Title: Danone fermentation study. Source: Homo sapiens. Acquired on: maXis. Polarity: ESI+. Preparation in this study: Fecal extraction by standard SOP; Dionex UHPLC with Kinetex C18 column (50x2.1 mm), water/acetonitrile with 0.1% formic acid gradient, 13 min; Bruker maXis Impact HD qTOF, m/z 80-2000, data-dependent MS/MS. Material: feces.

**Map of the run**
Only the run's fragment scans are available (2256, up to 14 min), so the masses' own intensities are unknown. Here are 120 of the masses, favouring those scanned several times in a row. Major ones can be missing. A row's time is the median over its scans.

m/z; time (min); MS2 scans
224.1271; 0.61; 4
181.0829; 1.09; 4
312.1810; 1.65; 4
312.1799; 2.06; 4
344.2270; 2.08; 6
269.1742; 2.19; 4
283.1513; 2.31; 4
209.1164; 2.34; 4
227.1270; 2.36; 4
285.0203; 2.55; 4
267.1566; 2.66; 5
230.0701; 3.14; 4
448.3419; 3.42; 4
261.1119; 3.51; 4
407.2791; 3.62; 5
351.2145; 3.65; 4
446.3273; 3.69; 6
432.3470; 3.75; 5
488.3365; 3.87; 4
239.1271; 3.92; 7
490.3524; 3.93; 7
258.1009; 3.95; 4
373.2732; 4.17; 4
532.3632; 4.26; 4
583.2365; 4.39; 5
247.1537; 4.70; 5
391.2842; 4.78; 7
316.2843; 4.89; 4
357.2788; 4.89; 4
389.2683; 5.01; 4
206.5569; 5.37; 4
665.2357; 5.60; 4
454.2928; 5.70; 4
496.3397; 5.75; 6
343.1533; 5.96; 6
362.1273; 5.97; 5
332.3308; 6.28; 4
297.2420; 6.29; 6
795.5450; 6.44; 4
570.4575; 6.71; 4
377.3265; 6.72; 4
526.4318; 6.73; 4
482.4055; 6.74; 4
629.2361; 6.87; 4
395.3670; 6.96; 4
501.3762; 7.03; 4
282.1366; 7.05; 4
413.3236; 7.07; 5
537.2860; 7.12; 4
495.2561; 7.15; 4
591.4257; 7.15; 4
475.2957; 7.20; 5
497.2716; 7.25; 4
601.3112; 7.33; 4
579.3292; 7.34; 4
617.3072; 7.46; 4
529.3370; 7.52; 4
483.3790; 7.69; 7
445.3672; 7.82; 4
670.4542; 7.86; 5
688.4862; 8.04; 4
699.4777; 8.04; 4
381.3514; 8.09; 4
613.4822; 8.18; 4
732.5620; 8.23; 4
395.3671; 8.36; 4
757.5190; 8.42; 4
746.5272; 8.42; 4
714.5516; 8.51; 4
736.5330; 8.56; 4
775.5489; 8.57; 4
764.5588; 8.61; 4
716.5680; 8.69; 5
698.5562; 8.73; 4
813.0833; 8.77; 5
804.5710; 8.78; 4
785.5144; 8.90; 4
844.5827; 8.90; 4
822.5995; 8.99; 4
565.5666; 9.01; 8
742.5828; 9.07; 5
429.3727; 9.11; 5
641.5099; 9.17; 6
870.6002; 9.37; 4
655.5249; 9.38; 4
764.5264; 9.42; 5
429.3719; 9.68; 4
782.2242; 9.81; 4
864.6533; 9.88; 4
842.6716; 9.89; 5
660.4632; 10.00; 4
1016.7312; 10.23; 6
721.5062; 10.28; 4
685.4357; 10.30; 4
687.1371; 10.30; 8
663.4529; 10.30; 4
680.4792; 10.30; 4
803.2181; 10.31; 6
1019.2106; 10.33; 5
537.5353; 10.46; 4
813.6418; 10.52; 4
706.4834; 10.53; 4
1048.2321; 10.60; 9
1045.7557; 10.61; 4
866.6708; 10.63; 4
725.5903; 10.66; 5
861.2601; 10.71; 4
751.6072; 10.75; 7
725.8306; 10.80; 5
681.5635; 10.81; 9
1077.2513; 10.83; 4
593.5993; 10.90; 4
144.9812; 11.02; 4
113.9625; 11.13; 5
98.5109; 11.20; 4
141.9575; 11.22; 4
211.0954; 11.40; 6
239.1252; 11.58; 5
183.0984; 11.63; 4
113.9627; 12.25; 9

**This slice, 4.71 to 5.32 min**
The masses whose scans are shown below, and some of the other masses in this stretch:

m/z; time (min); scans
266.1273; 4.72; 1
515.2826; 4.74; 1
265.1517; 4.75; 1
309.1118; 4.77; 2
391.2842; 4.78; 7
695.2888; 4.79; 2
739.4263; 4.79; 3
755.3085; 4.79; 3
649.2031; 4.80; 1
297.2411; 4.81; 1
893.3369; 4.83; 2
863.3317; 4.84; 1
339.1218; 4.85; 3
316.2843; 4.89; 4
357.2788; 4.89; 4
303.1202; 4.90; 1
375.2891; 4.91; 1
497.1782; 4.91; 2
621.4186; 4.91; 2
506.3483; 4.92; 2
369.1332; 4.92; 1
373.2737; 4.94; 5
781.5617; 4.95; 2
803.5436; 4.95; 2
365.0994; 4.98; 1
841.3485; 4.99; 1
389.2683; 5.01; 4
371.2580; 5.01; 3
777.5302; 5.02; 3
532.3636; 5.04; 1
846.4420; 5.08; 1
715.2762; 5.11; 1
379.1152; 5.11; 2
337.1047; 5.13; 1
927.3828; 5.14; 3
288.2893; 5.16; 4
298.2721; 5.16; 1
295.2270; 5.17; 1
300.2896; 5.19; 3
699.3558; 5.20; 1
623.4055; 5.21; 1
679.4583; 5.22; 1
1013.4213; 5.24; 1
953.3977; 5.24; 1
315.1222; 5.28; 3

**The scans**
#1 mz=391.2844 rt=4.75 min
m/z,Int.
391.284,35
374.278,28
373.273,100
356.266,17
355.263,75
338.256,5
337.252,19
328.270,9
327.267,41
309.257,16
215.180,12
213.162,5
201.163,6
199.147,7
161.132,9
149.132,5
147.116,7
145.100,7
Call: [M+H]+ of C24H38O4. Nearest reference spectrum 12-Ketolithocholic acid, C1C(O)CCC2(C)C1CCC1C2CC(=O)C2(C)C(C(C)CCC(=O)O)CCC12; the fit is partial, so an isomer is as likely.
Peak assignments: m/z 145.100 C11H13+; m/z 147.116 C11H15+; m/z 149.132 C11H17+; m/z 161.132 C12H17+; m/z 199.147 C15H19+; m/z 201.163 C15H21+; m/z 213.162 C16H21+; m/z 309.257 C23H33+; m/z 327.267 C23H35O+ loss of CH2O2 + H2O; m/z 337.252 C24H33O+ loss of 3 H2O; m/z 355.263 C24H35O2+ loss of 2 H2O; m/z 373.273 C24H37O3+ loss of H2O; m/z 391.284 precursor

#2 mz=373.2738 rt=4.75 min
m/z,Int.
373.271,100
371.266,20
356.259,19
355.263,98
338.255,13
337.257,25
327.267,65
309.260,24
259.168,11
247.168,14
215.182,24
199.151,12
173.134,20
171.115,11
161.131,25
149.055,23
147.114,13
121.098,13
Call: Composition C24H37O3+; not identified further. Likely class: Steroids and steroid derivatives.
Peak assignments: m/z 161.131 C12H17+; m/z 171.115 C13H15+; m/z 247.168 C16H23O2+; m/z 259.168 C17H23O2+; m/z 327.267 C23H35O+ loss of CH2O2; m/z 355.263 C24H35O2+ loss of H2O

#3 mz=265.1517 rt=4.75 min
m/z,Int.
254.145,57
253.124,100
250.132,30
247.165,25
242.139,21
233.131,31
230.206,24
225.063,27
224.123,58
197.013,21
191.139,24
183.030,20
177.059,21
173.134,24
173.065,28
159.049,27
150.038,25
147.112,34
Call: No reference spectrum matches. Formula: undetermined. Low-mass fragments fit 147.112 C6H15N2O2+.

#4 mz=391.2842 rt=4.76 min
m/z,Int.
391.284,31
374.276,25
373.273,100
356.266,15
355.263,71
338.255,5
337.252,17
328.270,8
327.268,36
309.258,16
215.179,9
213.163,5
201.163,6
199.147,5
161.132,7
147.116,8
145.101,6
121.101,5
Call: Tentative: 12-Ketolithocholic acid (C24H38O4, [M+H]+), CC(CCC(=O)O)C1CCC2C3CCC4CC(O)CCC4(C)C3CC(=O)C12C, or a close isomer. Belongs to Steroids and steroid derivatives.
Peak assignments: m/z 121.101 C9H13+; m/z 145.101 C11H13+; m/z 147.116 C11H15+; m/z 161.132 C12H17+; m/z 199.147 C15H19+; m/z 201.163 C15H21+; m/z 213.163 C16H21+; m/z 215.179 C16H23+; m/z 327.268 C23H35O+ loss of CH2O2 + H2O; m/z 337.252 C24H33O+ loss of 3 H2O; m/z 355.263 C24H35O2+ loss of 2 H2O; m/z 373.273 C24H37O3+ loss of H2O; m/z 391.284 precursor

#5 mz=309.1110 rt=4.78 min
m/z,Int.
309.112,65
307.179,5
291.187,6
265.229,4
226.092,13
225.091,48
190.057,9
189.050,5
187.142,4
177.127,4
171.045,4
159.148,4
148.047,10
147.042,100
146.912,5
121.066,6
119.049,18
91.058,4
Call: Likely formula C19H16O4 ([M+H]+, ion C19H17O4+).
Peak assignments: m/z 119.049 C8H7O+; m/z 147.042 C9H7O2+; m/z 309.112 precursor
Structure candidates for C19H16O4 [M+H]+, most likely first: 5-hydroxy-1,7-bis(4-hydroxyphenyl)hepta-1,4,6-trien-3-one, O=C(C=Cc1ccc(O)cc1)C=C(O)C=Cc1ccc(O)cc1, p=21%; Bisdemethoxycurcumin, O=C(C=Cc1ccc(O)cc1)CC(=O)C=Cc1ccc(O)cc1, p=19%; 5-hydroxy-1,7-bis(3-hydroxyphenyl)hepta-1,4,6-trien-3-one, O=C(C=Cc1cccc(O)c1)C=C(O)C=Cc1cccc(O)c1, p=3%; something else, p=57%

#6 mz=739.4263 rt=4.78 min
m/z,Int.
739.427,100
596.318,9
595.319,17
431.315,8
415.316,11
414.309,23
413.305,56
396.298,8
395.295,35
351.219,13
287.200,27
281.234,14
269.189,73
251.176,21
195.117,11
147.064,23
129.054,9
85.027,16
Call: Composition C39H63O13+; not identified further.
Peak assignments: m/z 85.027 C4H5O2+; m/z 129.054 C6H9O3+; m/z 147.064 C6H11O4+; m/z 195.117 C15H15+; m/z 269.189 C19H25O+; m/z 287.200 C19H27O2+; m/z 413.305 C27H41O3+; m/z 415.316 C27H43O3+; m/z 431.315 C27H43O4+; m/z 596.318 C31H48O11+•; m/z 739.427 precursor

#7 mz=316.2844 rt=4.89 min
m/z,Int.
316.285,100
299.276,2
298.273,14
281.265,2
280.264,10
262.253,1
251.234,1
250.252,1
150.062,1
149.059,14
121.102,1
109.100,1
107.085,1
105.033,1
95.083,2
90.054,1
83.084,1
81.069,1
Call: Best ion formula, uncertain: C18H38NO3+. A better scan would help confirm this.

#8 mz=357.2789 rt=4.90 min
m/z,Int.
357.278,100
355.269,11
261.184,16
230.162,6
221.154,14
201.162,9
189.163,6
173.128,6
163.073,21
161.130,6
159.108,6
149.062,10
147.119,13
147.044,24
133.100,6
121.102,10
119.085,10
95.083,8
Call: Best ion formula, uncertain: C24H37O2+.

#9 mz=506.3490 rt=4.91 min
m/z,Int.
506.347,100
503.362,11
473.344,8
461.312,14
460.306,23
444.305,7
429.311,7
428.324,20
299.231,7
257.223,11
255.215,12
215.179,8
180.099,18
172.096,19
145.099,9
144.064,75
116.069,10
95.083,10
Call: Best ion formula, uncertain: C29H48NO6+. A better scan would help confirm this.
Peak assignments: m/z 144.064 C6H10NO3+; m/z 172.096 C8H14NO3+; m/z 215.179 C16H23+; m/z 428.324 C28H44O3+•; m/z 460.306 C27H42NO5+ loss of C2H6O; m/z 461.312 C27H43NO5+•; m/z 506.347 precursor

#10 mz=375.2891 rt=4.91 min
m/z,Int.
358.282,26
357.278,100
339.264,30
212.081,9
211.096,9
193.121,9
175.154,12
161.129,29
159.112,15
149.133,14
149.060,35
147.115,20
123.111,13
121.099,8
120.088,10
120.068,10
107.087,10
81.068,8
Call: Composition C24H39O3+; not identified further. Likely class: Steroids and steroid derivatives.
Peak assignments: m/z 147.115 C11H15+; m/z 149.060 C9H9O2+; m/z 193.121 C12H17O2+; m/z 357.278 C24H37O2+ loss of H2O

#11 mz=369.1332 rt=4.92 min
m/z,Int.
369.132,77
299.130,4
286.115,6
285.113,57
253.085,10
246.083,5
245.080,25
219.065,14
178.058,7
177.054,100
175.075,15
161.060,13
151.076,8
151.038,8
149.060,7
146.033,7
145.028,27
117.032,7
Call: Level 2: curcumin | C21H20O6 | [M+H]+ | COc1cc(C=CC(=O)CC(=O)C=Cc2ccc(O)c(OC)c2)ccc1O Could also be COc1ccc(C=CC(=O)CC(=O)C=Cc2cccc(O)c2OC)cc1O. Belongs to Diarylheptanoids.
Peak assignments: m/z 117.032 C8H5O+; m/z 145.028 C9H5O2+; m/z 151.038 C8H7O3+; m/z 161.060 C10H9O2+; m/z 175.075 C11H11O2+; m/z 177.054 C10H9O3+; m/z 245.080 C14H13O4+; m/z 253.085 C16H13O3+; m/z 369.132 precursor

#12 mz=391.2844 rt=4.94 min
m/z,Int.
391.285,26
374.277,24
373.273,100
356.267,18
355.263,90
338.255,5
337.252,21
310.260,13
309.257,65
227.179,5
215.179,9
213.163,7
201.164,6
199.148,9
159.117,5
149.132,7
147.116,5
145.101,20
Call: C24H38O4, seen as [M+H]+. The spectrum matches 12-Ketolithocholic acid, C12CCC(C(C)CCC(=O)O)C1(C)C(=O)CC1C2CCC2CC(O)CCC21C (MSI level 2). Regioisomers cannot be ruled out by MS2. Belongs to Lipids and lipid-like molecules > Steroids and steroid derivatives.
Peak assignments: m/z 145.101 C11H13+; m/z 149.132 C11H17+; m/z 199.148 C15H19+; m/z 213.163 C16H21+; m/z 215.179 C16H23+; m/z 227.179 C17H23+; m/z 309.257 C23H33+; m/z 337.252 C24H33O+ loss of 3 H2O; m/z 373.273 C24H37O3+ loss of H2O; m/z 391.285 precursor

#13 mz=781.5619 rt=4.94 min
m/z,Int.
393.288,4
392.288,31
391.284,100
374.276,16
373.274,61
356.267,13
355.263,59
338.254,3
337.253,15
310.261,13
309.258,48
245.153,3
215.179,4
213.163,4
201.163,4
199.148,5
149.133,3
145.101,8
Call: Composition C48H77O8+; not identified further. Likely class: Steroids and steroid derivatives.
Peak assignments: m/z 145.101 C11H13+; m/z 199.148 C15H19+; m/z 213.163 C16H21+; m/z 215.179 C16H23+; m/z 309.258 C23H33+; m/z 337.253 C24H33O+; m/z 355.263 C24H35O2+; m/z 373.274 C24H37O3+; m/z 391.284 C24H39O4+

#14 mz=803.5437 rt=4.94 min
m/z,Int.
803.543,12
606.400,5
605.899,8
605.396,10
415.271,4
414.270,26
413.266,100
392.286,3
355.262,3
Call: Composition C48H76NaO8+; not identified further. Likely class: Steroids and steroid derivatives.
Peak assignments: m/z 605.396 C33H58NaO8+; m/z 803.543 precursor

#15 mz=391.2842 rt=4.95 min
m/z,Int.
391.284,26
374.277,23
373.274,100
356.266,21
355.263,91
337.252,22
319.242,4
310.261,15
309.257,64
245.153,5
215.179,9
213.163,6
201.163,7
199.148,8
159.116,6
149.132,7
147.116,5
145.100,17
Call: [M+H]+ of 12-Ketolithocholic acid (C24H38O4); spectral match. CC(CCC(=O)O)C1CCC2C3CCC4CC(O)CCC4(C)C3CC(=O)C12C Isomers are not excluded.
Peak assignments: m/z 145.100 C11H13+; m/z 149.132 C11H17+; m/z 199.148 C15H19+; m/z 201.163 C15H21+; m/z 213.163 C16H21+; m/z 215.179 C16H23+; m/z 245.153 C16H21O2+; m/z 309.257 C23H33+; m/z 319.242 C24H31+; m/z 337.252 C24H33O+ loss of 3 H2O; m/z 355.263 C24H35O2+ loss of 2 H2O; m/z 373.274 C24H37O3+ loss of H2O; m/z 391.284 precursor

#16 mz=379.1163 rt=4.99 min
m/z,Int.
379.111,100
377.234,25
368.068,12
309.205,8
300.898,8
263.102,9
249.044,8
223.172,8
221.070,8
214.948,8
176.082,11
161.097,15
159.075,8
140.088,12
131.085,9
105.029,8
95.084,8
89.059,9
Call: Best ion formula, uncertain: C20H20NaO6+. A better scan would help confirm this.

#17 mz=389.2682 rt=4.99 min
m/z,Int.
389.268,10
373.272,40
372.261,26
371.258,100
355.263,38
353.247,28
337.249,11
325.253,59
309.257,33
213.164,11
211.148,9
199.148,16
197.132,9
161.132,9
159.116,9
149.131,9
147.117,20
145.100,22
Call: Composition C24H37O4+; not identified further.

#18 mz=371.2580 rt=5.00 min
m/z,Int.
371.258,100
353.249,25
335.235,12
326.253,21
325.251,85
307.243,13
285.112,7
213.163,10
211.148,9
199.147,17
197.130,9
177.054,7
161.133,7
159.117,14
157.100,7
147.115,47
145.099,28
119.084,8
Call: Composition C24H35O3+; not identified further. Likely class: Steroids and steroid derivatives.
Peak assignments: m/z 119.084 C9H11+; m/z 147.115 C11H15+; m/z 157.100 C12H13+; m/z 159.117 C12H15+; m/z 177.054 C10H9O3+; m/z 199.147 C15H19+; m/z 211.148 C16H19+; m/z 213.163 C16H21+; m/z 325.251 C23H33O+ loss of CH2O2; m/z 335.235 C24H31O+ loss of 2 H2O; m/z 371.258 precursor
Structure candidates for C24H34O3 [M+H]+, most likely first: CC(CCC(=O)O)C1CCC2C3C=CC4C=CCCC4(C)C3CC(=O)C12C (in silico), p=10%; 3-Oxo-5beta-chola-8(14),11-dien-24-oic Acid, CC(CCC(=O)O)C1CCC2=C3CCC4CC(=O)CCC4(C)C3C=CC21C, p=4%; something else, p=86%

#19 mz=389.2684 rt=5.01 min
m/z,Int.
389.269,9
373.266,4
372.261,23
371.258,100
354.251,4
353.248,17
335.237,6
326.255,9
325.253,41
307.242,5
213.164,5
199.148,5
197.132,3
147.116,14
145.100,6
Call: Composition C24H37O4+; not identified further.
Peak assignments: m/z 145.100 C11H13+; m/z 147.116 C11H15+; m/z 199.148 C15H19+; m/z 307.242 C23H31+; m/z 325.253 C23H33O+ loss of CH2O2 + H2O; m/z 371.258 C24H35O3+ loss of H2O; m/z 389.269 precursor

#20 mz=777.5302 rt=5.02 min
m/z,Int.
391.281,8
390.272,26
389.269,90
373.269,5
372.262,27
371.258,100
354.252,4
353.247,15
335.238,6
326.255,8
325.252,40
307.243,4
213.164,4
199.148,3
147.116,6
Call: Composition C48H73O8+; not identified further. Likely class: Steroids and steroid derivatives.
Peak assignments: m/z 147.116 C11H15+; m/z 325.252 C23H33O+; m/z 353.247 C24H33O2+; m/z 371.258 C24H35O3+; m/z 391.281 C24H39O4+

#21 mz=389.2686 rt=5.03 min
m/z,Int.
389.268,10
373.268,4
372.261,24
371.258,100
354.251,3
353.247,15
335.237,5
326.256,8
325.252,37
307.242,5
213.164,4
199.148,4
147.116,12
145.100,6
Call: Composition C24H37O4+; not identified further.
Peak assignments: m/z 145.100 C11H13+; m/z 147.116 C11H15+; m/z 213.164 C16H21+; m/z 307.242 C23H31+; m/z 325.252 C23H33O+ loss of CH2O2 + H2O; m/z 353.247 C24H33O2+ loss of 2 H2O; m/z 371.258 C24H35O3+ loss of H2O; m/z 389.268 precursor

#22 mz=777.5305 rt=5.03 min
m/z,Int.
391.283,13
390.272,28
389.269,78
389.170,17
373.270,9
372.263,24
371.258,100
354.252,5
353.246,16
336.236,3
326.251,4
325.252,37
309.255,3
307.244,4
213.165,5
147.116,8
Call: Composition C48H73O8+; not identified further.
Peak assignments: m/z 147.116 C11H15+; m/z 325.252 C23H33O+; m/z 353.246 C24H33O2+; m/z 371.258 C24H35O3+; m/z 373.270 C24H37O3+; m/z 389.170 C25H25O4+; m/z 389.269 C24H37O4+; m/z 391.283 C24H39O4+

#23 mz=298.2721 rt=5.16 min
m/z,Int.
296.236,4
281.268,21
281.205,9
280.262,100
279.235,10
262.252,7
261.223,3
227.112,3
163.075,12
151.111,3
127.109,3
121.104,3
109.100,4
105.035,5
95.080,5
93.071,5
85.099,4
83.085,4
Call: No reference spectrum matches. Formula candidates: C18H36NO2+, score 0.76. Top candidate: [M+H]+ of C18H35NO2. Under C18H36NO2+: assigned product ions: 280.262 C18H34NO+, 262.252 C18H32N+, 83.085 C6H11+.

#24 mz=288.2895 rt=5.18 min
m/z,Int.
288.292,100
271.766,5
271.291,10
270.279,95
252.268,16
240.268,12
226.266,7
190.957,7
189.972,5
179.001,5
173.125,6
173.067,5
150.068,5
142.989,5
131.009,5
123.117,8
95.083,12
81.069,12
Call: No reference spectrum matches. Formula candidates: C17H38NO2+, score 0.86. Top candidate: [M+H]+ of C17H37NO2. Under C17H38NO2+: peaks explained: 270.279 C17H36NO+, 252.268 C17H34N+, 240.268 C16H34N+, 81.069 C6H9+. Precursor loses 2 H2O to 252.268.

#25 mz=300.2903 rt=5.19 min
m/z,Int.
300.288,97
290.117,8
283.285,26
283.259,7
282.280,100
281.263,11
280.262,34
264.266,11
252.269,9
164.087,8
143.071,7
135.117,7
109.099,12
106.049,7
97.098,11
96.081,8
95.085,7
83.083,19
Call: Composition C18H38NO2+; not identified further.

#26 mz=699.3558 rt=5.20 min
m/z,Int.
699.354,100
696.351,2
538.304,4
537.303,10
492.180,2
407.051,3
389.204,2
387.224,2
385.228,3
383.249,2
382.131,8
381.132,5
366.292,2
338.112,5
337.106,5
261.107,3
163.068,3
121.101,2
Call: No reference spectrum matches. Formula: undetermined. Precursor loses C6H10O5 to 537.303. Low-mass fragments fit 121.101 C9H13+.

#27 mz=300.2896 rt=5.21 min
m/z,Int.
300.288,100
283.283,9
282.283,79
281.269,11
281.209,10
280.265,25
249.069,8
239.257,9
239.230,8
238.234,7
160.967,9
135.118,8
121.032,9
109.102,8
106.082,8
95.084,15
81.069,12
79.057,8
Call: Composition C18H38NO2+; not identified further.

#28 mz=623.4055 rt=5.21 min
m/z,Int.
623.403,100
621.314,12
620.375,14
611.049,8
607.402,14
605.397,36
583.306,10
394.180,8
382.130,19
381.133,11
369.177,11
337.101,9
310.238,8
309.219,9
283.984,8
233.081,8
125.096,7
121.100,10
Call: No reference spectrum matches. Formula: undetermined. Low-mass fragments fit 125.096 C8H13O+, 121.100 C9H13+.

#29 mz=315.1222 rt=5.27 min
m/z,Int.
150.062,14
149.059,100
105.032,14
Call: Tentatively Diethylene glycol dibenzoate, O=C(OCCOCCOC(=O)c1ccccc1)c1ccccc1 (C18H18O5, [M+H]+).
Peak assignments: m/z 105.032 C7H5O+; m/z 149.059 C9H9O2+
Structure candidates for C18H18O5 [M+H]+, most likely first: Diethylene glycol dibenzoate, O=C(OCCOCCOC(=O)c1ccccc1)c1ccccc1, p=62%; something else, p=38%

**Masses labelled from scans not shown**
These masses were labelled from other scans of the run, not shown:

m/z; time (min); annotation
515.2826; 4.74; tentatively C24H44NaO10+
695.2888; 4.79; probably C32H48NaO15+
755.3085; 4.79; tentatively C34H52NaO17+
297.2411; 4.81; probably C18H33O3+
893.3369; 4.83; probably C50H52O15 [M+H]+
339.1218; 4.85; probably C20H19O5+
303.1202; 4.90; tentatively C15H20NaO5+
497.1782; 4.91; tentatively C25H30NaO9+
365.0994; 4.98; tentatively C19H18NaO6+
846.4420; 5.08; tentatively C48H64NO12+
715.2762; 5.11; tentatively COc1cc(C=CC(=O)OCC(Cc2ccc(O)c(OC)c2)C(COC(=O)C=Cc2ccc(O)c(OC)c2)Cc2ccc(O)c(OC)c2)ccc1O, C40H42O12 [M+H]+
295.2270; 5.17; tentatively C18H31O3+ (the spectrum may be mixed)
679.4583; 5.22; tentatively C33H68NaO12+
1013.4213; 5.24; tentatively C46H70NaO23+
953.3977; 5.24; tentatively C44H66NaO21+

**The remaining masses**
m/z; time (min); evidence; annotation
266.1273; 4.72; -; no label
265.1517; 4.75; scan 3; no label
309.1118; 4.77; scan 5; probably C19H16O4 [M+H]+
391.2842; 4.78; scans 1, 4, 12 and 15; putatively 12-Ketolithocholic acid, C24H38O4 [M+H]+
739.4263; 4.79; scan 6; C39H63O13+
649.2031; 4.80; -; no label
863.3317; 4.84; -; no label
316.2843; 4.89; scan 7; tentatively C18H38NO3+
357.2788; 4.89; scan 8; tentatively C24H37O2+
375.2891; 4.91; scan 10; C24H39O3+
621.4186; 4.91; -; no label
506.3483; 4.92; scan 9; tentatively C29H48NO6+
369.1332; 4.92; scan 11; putatively curcumin or an isomer, C21H20O6 [M+H]+
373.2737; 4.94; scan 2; C24H37O3+
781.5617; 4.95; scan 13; C48H77O8+
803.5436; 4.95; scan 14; C48H76NaO8+
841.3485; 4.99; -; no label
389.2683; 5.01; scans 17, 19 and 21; probably C24H37O4+
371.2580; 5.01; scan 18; C24H35O3+
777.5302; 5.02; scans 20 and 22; C48H73O8+
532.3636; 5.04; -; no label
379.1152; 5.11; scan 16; tentatively C20H20NaO6+
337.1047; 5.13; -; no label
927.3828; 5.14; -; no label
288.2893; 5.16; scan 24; no label
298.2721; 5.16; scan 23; no label
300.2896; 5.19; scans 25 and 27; probably C18H38NO2+
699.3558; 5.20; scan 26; no label
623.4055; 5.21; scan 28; no label
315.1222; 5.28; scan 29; tentatively Diethylene glycol dibenzoate, C18H18O5 [M+H]+, usually a lab contaminant